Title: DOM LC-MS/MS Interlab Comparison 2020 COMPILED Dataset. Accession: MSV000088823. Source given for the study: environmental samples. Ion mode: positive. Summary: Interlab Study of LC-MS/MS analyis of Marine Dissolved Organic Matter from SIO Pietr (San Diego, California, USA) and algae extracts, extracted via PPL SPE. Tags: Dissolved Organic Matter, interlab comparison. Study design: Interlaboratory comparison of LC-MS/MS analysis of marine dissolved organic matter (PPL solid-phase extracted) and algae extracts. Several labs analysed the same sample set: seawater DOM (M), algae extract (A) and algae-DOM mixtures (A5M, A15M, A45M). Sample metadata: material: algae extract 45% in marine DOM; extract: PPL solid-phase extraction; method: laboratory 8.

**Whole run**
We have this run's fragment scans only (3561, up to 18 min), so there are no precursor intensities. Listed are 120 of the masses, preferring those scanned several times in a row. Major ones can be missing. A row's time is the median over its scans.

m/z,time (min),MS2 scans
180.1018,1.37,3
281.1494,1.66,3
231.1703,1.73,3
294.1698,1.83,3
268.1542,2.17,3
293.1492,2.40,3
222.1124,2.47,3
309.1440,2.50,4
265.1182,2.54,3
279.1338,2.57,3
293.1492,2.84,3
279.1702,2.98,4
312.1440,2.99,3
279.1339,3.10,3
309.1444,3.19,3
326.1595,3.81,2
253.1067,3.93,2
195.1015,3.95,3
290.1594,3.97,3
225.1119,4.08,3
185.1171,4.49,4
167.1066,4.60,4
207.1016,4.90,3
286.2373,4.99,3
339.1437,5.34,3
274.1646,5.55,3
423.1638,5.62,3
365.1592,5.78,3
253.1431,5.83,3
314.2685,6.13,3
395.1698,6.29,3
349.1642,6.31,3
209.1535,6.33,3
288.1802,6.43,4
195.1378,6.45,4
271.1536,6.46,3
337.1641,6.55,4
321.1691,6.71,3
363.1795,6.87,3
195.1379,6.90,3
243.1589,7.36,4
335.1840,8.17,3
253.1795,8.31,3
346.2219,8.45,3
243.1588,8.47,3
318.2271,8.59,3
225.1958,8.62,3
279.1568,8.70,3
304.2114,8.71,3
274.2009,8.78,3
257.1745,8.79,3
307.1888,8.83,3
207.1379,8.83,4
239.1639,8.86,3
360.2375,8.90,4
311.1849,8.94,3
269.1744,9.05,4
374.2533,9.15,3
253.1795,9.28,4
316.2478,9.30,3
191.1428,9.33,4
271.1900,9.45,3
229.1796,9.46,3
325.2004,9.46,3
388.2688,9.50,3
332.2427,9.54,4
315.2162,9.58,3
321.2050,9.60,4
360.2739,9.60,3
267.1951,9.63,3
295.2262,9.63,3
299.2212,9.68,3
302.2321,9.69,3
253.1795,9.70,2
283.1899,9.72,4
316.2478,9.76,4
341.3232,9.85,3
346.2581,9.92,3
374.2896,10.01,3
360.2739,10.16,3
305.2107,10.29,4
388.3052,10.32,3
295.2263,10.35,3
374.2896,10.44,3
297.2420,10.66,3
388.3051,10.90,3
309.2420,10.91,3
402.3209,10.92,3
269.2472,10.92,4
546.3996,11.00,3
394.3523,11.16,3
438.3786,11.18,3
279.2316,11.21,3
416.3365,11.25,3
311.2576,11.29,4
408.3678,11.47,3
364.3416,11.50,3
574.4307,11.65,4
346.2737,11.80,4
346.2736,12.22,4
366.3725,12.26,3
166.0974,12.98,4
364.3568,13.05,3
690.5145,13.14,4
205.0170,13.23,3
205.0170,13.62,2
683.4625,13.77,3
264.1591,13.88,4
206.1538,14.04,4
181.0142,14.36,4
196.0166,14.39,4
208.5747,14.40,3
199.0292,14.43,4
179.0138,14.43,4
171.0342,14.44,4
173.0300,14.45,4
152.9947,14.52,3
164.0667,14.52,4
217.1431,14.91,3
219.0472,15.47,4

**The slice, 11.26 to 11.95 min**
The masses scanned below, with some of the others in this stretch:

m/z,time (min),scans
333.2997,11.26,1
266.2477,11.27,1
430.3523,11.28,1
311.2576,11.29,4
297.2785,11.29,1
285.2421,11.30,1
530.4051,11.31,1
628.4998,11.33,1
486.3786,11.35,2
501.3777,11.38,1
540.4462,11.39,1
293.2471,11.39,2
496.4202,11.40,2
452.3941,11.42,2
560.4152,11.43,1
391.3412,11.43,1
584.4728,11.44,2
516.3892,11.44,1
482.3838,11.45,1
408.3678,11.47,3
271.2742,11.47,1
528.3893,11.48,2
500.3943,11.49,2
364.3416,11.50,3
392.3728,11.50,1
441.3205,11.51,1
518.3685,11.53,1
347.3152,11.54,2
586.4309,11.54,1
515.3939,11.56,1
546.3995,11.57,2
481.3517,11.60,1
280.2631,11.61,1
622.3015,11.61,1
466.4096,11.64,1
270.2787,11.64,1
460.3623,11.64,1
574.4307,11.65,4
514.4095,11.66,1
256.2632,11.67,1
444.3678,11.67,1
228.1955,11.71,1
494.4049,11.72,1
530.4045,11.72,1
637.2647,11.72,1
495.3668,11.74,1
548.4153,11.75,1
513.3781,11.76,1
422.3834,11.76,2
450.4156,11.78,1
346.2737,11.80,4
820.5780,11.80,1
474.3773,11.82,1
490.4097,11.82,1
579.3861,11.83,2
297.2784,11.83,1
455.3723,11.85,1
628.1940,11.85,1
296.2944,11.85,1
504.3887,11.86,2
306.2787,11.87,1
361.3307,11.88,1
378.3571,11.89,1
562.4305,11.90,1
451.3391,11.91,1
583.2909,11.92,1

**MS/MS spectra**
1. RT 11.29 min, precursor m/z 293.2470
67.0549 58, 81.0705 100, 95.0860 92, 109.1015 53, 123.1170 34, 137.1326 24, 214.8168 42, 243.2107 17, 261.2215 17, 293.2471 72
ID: A weak lead: FA 18:3 methyl ester, C19H32O2, [M+H]+. Estimated probability 0.58.
Annotated peaks: 67.0549: C5H7+; 81.0705: C6H9+; 95.0860: C7H11+; 109.1015: C8H13+; 123.1170: C9H15+; 137.1326: C10H17+; 243.2107: C18H27+; 261.2215: C18H29O+ loss of CH4O; 293.2471: precursor

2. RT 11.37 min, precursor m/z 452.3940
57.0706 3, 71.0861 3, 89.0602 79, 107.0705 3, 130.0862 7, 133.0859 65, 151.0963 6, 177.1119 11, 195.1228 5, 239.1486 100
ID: [M+NH4]+ of C24H50O6; probably CCCCCCCCCCCCCCOCCOCCOCCOCCOCCO or a near isomer. Estimated probability 0.75. Likely class: Organooxygen compounds.
Annotated peaks: 151.0963: C6H15O4+; 195.1228: C8H19O5+; 239.1486: C10H23O6+

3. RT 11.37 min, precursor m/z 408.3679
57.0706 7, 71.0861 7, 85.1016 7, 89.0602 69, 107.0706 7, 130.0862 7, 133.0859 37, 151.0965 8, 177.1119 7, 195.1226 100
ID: Tentatively 2-[2-[2-(2-tetradecoxyethoxy)ethoxy]ethoxy]ethanol, CCCCCCCCCCCCCCOCCOCCOCCOCCO or a related isomer (C22H46O5, [M+NH4]+). Estimated probability 0.62. Likely class: Organooxygen compounds.
Annotated peaks: 57.0706: C4H9+; 71.0861: C5H11+; 85.1016: C6H13+; 107.0706: C4H11O3+; 151.0965: C6H15O4+; 195.1226: C8H19O5+

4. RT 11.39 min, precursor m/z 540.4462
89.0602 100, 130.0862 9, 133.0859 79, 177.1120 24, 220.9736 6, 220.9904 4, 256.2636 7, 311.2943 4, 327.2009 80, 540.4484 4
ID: Tentatively CCCCCCCCCCCCCCOCCOCCOCCOCCOCCOCCOCCO or a related isomer (C28H58O8, [M+NH4]+). Estimated probability 0.59. Likely class: Organooxygen compounds.
Annotated peaks: 256.2636: C16H34NO+; 327.2009: C14H31O8+; 540.4484: precursor

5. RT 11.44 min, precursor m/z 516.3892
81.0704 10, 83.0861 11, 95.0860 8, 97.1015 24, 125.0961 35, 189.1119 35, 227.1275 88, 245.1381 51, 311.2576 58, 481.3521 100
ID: Tentative composition C28H54NO7+.
Annotated peaks: 81.0704: C6H9+; 83.0861: C6H11+; 95.0860: C7H11+; 97.1015: C7H13+; 125.0961: C8H13O+; 189.1119: C9H17O4+; 227.1275: C12H19O4+; 245.1381: C12H21O5+; 311.2576: C19H35O3+; 481.3521: C28H49O6+ loss of H2O + NH3

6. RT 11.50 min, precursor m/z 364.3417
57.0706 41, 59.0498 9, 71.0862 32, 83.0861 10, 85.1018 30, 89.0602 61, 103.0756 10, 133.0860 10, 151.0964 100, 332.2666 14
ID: Tentatively 2-[2-(2-tetradecoxyethoxy)ethoxy]ethanol, CCCCCCCCCCCCCCOCCOCCOCCO or a related isomer (C20H42O4, [M+NH4]+). Estimated probability 0.51. Likely class: Organooxygen compounds.
Annotated peaks: 57.0706: C4H9+; 59.0498: C3H7O+; 71.0862: C5H11+; 83.0861: C6H11+; 85.1018: C6H13+; 103.0756: C5H11O2+; 151.0964: C6H15O4+

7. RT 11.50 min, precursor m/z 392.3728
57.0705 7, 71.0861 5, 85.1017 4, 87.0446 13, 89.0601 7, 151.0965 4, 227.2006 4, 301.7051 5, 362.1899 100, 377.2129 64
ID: Fragments with one fitting formula: 89.0601 C4H9O2+, 87.0446 C4H7O2+. No formula scored well. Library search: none.

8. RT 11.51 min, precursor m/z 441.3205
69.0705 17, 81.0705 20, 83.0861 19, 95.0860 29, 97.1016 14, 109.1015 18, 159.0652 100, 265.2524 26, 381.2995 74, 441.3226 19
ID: Ion C25H45O6+, likely [M+H]+ of C25H44O6; structure open. Estimated probability 0.97. Likely class: Glycerolipids.
Annotated peaks: 69.0705: C5H9+; 81.0705: C6H9+; 83.0861: C6H11+; 95.0860: C7H11+; 97.1016: C7H13+; 109.1015: C8H13+; 159.0652: C7H11O4+; 265.2524: C18H33O+; 381.2995: C23H41O4+ loss of C2H4O2; 441.3226: precursor

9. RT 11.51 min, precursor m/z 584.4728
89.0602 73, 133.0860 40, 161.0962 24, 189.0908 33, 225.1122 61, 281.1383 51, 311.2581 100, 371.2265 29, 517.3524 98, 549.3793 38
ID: Tentatively CCCCCCCCCCCCCCOCCOCCOCCOCCOCCOCCOCCOCCO or a related isomer (C30H62O9, [M+NH4]+). Estimated probability 0.50.
Annotated peaks: 89.0602: C4H9O2+; 133.0860: C6H13O3+; 161.0962: C11H13O+; 189.0908: C12H13O2+; 225.1122: C12H17O4+; 311.2581: C19H35O3+
Candidates for C30H62O9 [M+NH4]+, with the chance of each: CCCCCCCCCCCCCCOCCOCCOCCOCCOCCOCCOCCOCCO 34%; none of these 66%

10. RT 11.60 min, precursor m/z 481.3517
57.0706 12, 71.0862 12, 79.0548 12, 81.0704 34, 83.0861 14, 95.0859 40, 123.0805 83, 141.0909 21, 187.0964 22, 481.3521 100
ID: Tentative composition C28H49O6+. Estimated probability 0.55.
Annotated peaks: 57.0706: C4H9+; 71.0862: C5H11+; 79.0548: C6H7+; 81.0704: C6H9+; 83.0861: C6H11+; 95.0859: C7H11+; 123.0805: C8H11O+; 141.0909: C8H13O2+; 187.0964: C9H15O4+; 481.3521: precursor

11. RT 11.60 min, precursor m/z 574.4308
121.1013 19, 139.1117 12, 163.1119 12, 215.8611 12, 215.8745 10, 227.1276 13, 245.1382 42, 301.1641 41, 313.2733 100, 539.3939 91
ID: Tentative composition C31H60NO8+.
Annotated peaks: 121.1013: C9H13+; 139.1117: C9H15O+; 163.1119: C11H15O+; 227.1276: C12H19O4+; 245.1382: C12H21O5+; 301.1641: C15H25O6+; 313.2733: C19H37O3+; 539.3939: C31H55O7+ loss of H2O + NH3

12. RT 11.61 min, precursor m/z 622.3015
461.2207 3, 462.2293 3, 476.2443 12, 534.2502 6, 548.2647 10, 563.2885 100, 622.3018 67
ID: Precursor loses C6H10O4 to 476.2443. Formula candidates: C35H44NO9+, score 0.18. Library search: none.

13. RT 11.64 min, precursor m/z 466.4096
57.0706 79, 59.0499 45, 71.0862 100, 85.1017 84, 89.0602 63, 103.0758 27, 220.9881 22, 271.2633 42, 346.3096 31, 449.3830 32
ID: Ion C25H56NO6+, likely [M+NH4]+ of C25H52O6; structure open. Estimated probability 0.89. Likely class: Organooxygen compounds.
Annotated peaks: 57.0706: C4H9+; 59.0499: C3H7O+; 71.0862: C5H11+; 85.1017: C6H13+; 103.0758: C5H11O2+
Candidates for C25H52O6 [M+NH4]+, with the chance of each: CCCCCCCCCCCCCCCOCCOCCOCCOCCOCCO 12%; CCCCCCCCCCCCCOCC(C)OCC(C)OCCOCCOCCO 5%; none of these 83%

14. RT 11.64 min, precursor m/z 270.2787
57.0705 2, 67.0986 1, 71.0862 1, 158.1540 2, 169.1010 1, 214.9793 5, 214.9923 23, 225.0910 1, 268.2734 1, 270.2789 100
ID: Ion formula C17H36NO+; adduct and structure open. A better scan would help confirm this.

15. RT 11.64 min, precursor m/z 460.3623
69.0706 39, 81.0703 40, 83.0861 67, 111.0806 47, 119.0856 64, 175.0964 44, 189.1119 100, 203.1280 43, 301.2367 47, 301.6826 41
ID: Ion C25H50NO6+, likely [M+NH4]+ of C25H46O6; structure open. A better scan would help confirm this. Estimated probability 0.81.
Annotated peaks: 69.0706: C5H9+; 81.0703: C6H9+; 83.0861: C6H11+; 111.0806: C7H11O+; 119.0856: C9H11+; 175.0964: C8H15O4+; 189.1119: C9H17O4+; 203.1280: C10H19O4+

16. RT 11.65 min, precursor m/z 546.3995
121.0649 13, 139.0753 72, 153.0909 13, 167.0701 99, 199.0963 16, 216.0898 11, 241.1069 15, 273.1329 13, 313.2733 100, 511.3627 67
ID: Tentative composition C29H56NO8+.
Annotated peaks: 121.0649: C8H9O+; 139.0753: C8H11O2+; 153.0909: C9H13O2+; 167.0701: C9H11O3+; 199.0963: C10H15O4+; 241.1069: C12H17O5+; 273.1329: C13H21O6+; 313.2733: C19H37O3+; 511.3627: C29H51O7+ loss of H2O + NH3

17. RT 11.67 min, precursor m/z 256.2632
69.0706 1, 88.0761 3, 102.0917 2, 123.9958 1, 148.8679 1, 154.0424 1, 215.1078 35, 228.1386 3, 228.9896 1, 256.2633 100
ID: Tentative composition C16H34NO+. A better scan would help confirm this.

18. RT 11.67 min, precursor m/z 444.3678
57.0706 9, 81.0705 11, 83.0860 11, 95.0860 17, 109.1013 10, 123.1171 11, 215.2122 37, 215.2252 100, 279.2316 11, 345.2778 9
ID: Tentative composition C25H50NO5+. Estimated probability 0.81.
Annotated peaks: 57.0706: C4H9+; 81.0705: C6H9+; 83.0860: C6H11+; 95.0860: C7H11+; 109.1013: C8H13+; 123.1171: C9H15+

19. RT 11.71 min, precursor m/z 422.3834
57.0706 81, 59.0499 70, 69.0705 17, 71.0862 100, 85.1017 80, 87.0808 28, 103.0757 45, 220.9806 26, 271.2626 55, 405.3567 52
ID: Ion C23H52NO5+, likely [M+NH4]+ of C23H48O5; structure open. Estimated probability 0.90. Likely class: Organooxygen compounds.
Annotated peaks: 57.0706: C4H9+; 59.0499: C3H7O+; 69.0705: C5H9+; 71.0862: C5H11+; 85.1017: C6H13+; 87.0808: C5H11O+; 103.0757: C5H11O2+

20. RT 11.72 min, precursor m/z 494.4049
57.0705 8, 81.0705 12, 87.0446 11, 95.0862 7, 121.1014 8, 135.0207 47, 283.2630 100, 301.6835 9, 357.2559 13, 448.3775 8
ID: Tentative composition C26H56NO7+. Another ion of the same compound would help confirm this. Much of the strong signal is not assigned to this ion.

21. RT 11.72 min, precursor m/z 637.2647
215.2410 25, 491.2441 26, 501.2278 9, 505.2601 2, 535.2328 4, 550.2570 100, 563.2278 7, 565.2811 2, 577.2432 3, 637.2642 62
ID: Formula candidates: C35H41O11+, score 0.28. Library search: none.

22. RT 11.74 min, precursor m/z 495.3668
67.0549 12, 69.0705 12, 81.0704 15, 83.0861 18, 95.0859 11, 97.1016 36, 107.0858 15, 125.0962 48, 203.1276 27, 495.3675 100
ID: Tentative composition C29H51O6+. Estimated probability 0.62.
Annotated peaks: 67.0549: C5H7+; 69.0705: C5H9+; 81.0704: C6H9+; 83.0861: C6H11+; 95.0859: C7H11+; 97.1016: C7H13+; 107.0858: C8H11+; 125.0962: C8H13O+; 203.1276: C10H19O4+; 495.3675: precursor

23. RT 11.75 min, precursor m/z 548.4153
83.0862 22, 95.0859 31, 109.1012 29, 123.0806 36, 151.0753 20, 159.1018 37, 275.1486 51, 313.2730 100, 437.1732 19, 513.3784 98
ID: Ion formula C29H58NO8+; adduct and structure open. Another ion of the same compound would help confirm this. Estimated probability 0.94.
Annotated peaks: 83.0862: C6H11+; 95.0859: C7H11+; 109.1012: C8H13+; 123.0806: C8H11O+; 151.0753: C9H11O2+; 159.1018: C8H15O3+; 275.1486: C13H23O6+; 513.3784: C29H53O7+ loss of H2O + NH3

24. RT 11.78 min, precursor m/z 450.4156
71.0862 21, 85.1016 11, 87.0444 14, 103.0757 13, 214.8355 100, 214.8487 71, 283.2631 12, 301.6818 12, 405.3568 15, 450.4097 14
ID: Fragments with one fitting formula: 103.0757 C5H11O2+, 87.0444 C4H7O2+, 85.1016 C6H13+. No formula scored well. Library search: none.

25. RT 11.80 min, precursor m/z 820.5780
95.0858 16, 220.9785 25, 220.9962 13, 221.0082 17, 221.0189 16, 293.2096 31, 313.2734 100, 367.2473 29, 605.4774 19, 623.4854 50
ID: Fragments with one fitting formula: 95.0858 C7H11+. No formula scored well. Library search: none.

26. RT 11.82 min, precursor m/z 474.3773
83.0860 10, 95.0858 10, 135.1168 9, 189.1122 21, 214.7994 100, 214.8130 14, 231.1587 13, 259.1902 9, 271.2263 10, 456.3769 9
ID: Tentative composition C26H52NO6+. A better scan would help confirm this. Much of the strong signal is not assigned to this ion.

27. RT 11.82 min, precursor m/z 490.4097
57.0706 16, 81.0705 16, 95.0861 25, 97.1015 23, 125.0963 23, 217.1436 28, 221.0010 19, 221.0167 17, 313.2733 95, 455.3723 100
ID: Ion formula C27H56NO6+; adduct and structure open. Estimated probability 0.98. Likely class: Glycerolipids.
Annotated peaks: 57.0706: C4H9+; 81.0705: C6H9+; 95.0861: C7H11+; 97.1015: C7H13+; 125.0963: C8H13O+; 217.1436: C11H21O4+; 313.2733: C19H37O3+

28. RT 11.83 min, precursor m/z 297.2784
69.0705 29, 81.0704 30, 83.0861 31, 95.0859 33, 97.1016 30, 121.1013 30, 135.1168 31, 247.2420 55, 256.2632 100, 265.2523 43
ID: Ion formula C19H37O2+; adduct and structure open. Estimated probability 1.00. Likely class: Fatty Acyls.
Annotated peaks: 69.0705: C5H9+; 81.0704: C6H9+; 83.0861: C6H11+; 95.0859: C7H11+; 97.1016: C7H13+; 121.1013: C9H13+; 135.1168: C10H15+; 247.2420: C18H31+; 265.2523: C18H33O+ loss of CH4O

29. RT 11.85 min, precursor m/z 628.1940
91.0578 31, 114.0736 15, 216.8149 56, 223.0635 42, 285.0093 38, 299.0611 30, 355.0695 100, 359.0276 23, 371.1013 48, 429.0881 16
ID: Likely siloxane background ion. Estimated probability 0.95.

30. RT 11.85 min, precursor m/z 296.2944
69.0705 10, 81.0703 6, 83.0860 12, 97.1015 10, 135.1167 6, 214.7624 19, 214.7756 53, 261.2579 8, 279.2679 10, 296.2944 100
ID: Ion formula C19H38NO+; adduct and structure open.

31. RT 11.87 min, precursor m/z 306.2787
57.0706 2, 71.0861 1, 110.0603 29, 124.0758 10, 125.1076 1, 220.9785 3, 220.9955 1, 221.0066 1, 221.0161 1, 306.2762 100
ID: Formula candidates: C20H36NO+, score 0.67. The first would be C20H35NO as [M+H]+. Assuming C20H36NO+: fragment formulas: 124.0758 C7H10NO+, 110.0603 C6H8NO+, 71.0861 C5H11+, 57.0706 C4H9+. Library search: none.

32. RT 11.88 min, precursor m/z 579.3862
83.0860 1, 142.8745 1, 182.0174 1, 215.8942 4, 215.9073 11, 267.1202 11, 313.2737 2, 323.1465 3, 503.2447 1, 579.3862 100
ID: Ion formula C31H56NaO8+; adduct and structure open. Another ion of the same compound would help confirm this. Estimated probability 0.97.
Annotated peaks: 83.0860: C6H11+; 267.1202: C12H20NaO5+; 313.2737: C19H37O3+; 323.1465: C15H24NaO6+; 579.3862: precursor

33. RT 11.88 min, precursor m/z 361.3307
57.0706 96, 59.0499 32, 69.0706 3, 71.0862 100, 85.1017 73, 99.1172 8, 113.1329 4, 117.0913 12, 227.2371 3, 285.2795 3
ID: Tentatively 1-[1-(1-dodecoxypropan-2-yloxy)propan-2-yloxy]propan-2-ol, CCCCCCCCCCCCOCC(C)OCC(C)OCC(C)O or a related isomer (C21H44O4, [M+H]+). Estimated probability 0.53. Likely class: Organooxygen compounds.
Annotated peaks: 57.0706: C4H9+; 59.0499: C3H7O+; 71.0862: C5H11+; 85.1017: C6H13+; 99.1172: C7H15+; 117.0913: C6H13O2+

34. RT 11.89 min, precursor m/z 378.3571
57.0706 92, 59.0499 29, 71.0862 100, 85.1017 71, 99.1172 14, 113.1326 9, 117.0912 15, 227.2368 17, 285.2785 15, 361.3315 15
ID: Comes out with scan 33, and the two masses fit one molecule, C21H44O4, as [M+H]+ there and [M+NH4]+ here. Tentatively 1-[1-(1-dodecoxypropan-2-yloxy)propan-2-yloxy]propan-2-ol, CCCCCCCCCCCCOCC(C)OCC(C)OCC(C)O or a related isomer (C21H44O4, [M+NH4]+). Estimated probability 0.68. Likely class: Organooxygen compounds.
Annotated peaks: 57.0706: C4H9+; 59.0499: C3H7O+; 71.0862: C5H11+; 85.1017: C6H13+; 99.1172: C7H15+; 113.1326: C8H17+; 117.0912: C6H13O2+; 285.2785: C18H37O2+; 361.3315: C21H45O4+ loss of NH3

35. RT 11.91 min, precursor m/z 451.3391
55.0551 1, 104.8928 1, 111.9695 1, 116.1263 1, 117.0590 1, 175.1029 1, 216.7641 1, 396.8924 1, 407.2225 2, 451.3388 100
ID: Ion formula C25H48NaO5+; adduct and structure open. Another ion of the same compound would help confirm this.

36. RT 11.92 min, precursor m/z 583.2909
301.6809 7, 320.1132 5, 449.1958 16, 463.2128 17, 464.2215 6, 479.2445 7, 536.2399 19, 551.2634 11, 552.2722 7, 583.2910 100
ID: Formula candidates: C33H43O9+, score 0.11. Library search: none.

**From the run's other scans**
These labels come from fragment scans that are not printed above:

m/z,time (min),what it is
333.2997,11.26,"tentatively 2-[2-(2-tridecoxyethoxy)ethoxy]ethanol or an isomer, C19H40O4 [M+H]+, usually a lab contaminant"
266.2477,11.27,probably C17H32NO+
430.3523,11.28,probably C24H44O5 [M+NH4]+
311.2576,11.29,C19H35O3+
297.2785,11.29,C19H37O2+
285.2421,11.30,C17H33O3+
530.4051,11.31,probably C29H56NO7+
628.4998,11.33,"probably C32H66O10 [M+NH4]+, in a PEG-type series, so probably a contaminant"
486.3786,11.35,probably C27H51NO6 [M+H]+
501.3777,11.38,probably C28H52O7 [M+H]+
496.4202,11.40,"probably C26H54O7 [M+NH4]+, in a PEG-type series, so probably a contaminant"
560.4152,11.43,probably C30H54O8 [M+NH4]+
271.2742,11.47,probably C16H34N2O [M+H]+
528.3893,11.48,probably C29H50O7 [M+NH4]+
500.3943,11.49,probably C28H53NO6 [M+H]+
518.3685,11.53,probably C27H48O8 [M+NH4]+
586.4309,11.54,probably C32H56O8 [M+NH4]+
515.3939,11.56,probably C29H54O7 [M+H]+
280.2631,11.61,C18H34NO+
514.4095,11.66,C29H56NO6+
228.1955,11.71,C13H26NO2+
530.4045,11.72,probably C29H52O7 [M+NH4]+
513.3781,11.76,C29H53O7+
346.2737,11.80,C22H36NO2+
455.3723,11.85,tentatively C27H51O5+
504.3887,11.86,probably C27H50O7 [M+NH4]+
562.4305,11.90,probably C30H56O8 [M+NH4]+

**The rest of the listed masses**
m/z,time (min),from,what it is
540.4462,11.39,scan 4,"tentatively CCCCCCCCCCCCCCOCCOCCOCCOCCOCCOCCOCCO or an isomer, C28H58O8 [M+NH4]+, usually a lab contaminant"
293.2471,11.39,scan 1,"tentatively FA 18:3 methyl ester, C19H32O2 [M+H]+"
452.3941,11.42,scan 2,"likely CCCCCCCCCCCCCCOCCOCCOCCOCCOCCO or an isomer, C24H50O6 [M+NH4]+, usually a lab contaminant"
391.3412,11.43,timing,"probably [M+H]+ of the molecule that gives 408.3678 (C22H46O5), usually a lab contaminant"
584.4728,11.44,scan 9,"tentatively CCCCCCCCCCCCCCOCCOCCOCCOCCOCCOCCOCCOCCO or an isomer, C30H62O9 [M+NH4]+, usually a lab contaminant"
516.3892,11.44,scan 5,tentatively C28H54NO7+
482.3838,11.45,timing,probably [M+H-H2O]+ of the molecule that gives 500.3943 (C28H53NO6)
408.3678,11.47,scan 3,"tentatively 2-[2-[2-(2-tetradecoxyethoxy)ethoxy]ethoxy]ethanol or an isomer, C22H46O5 [M+NH4]+, usually a lab contaminant"
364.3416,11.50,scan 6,"tentatively 2-[2-(2-tetradecoxyethoxy)ethoxy]ethanol or an isomer, C20H42O4 [M+NH4]+, usually a lab contaminant"
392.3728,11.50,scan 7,unlabelled
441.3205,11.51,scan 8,probably C25H44O6 [M+H]+
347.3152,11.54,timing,"probably [M+H]+ of the molecule that gives 364.3416 (tentatively 2-[2-(2-tetradecoxyethoxy)ethoxy]ethanol or an isomer), usually a lab contaminant"
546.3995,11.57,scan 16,tentatively C29H56NO8+
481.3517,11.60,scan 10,tentatively C28H49O6+
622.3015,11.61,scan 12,unlabelled
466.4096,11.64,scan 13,probably C25H52O6 [M+NH4]+
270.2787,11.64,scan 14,probably C17H36NO+
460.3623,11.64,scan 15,probably C25H46O6 [M+NH4]+
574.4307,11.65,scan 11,tentatively C31H60NO8+
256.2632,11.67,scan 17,tentatively C16H34NO+
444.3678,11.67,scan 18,tentatively C25H50NO5+
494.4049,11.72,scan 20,tentatively C26H56NO7+ (the spectrum may be mixed)
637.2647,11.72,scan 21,unlabelled
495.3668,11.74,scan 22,tentatively C29H51O6+
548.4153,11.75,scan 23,probably C29H58NO8+
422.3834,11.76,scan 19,probably C23H48O5 [M+NH4]+
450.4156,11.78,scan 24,unlabelled
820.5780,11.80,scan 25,unlabelled
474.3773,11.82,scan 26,tentatively C26H52NO6+ (the spectrum may be mixed)
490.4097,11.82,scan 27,C27H56NO6+
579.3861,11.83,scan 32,probably C31H56NaO8+
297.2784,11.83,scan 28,C19H37O2+
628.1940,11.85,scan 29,probably a siloxane background ion
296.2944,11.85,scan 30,probably C19H38NO+
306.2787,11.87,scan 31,unlabelled
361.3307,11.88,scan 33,"tentatively 1-[1-(1-dodecoxypropan-2-yloxy)propan-2-yloxy]propan-2-ol or an isomer, C21H44O4 [M+H]+, usually a lab contaminant"
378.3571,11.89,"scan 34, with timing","probably [M+NH4]+ of the molecule that gives 361.3307 (C21H44O4), usually a lab contaminant"
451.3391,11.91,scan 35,probably C25H48NaO5+
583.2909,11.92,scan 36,unlabelled

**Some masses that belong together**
- At 11.47 min, 2 masses probably come from one molecule, tentatively 2-[2-[2-(2-tetradecoxyethoxy)ethoxy]ethoxy]ethanol or an isomer (C22H46O5), usually a lab contaminant: 408.3678 [M+NH4]+ and 391.3412 [M+H]+.
- At 11.49 min, 2 masses probably come from one molecule, C28H53NO6: 500.3943 [M+H]+ and 482.3838 [M+H-H2O]+.
- At 11.50 min, 2 masses probably come from one molecule, tentatively 2-[2-(2-tetradecoxyethoxy)ethoxy]ethanol or an isomer (C20H42O4), usually a lab contaminant: 364.3416 [M+NH4]+ and 347.3152 [M+H]+.
- At 11.88 min, 2 masses probably come from one molecule, tentatively 1-[1-(1-dodecoxypropan-2-yloxy)propan-2-yloxy]propan-2-ol or an isomer (C21H44O4), usually a lab contaminant: 361.3307 [M+H]+ and 378.3571 [M+NH4]+.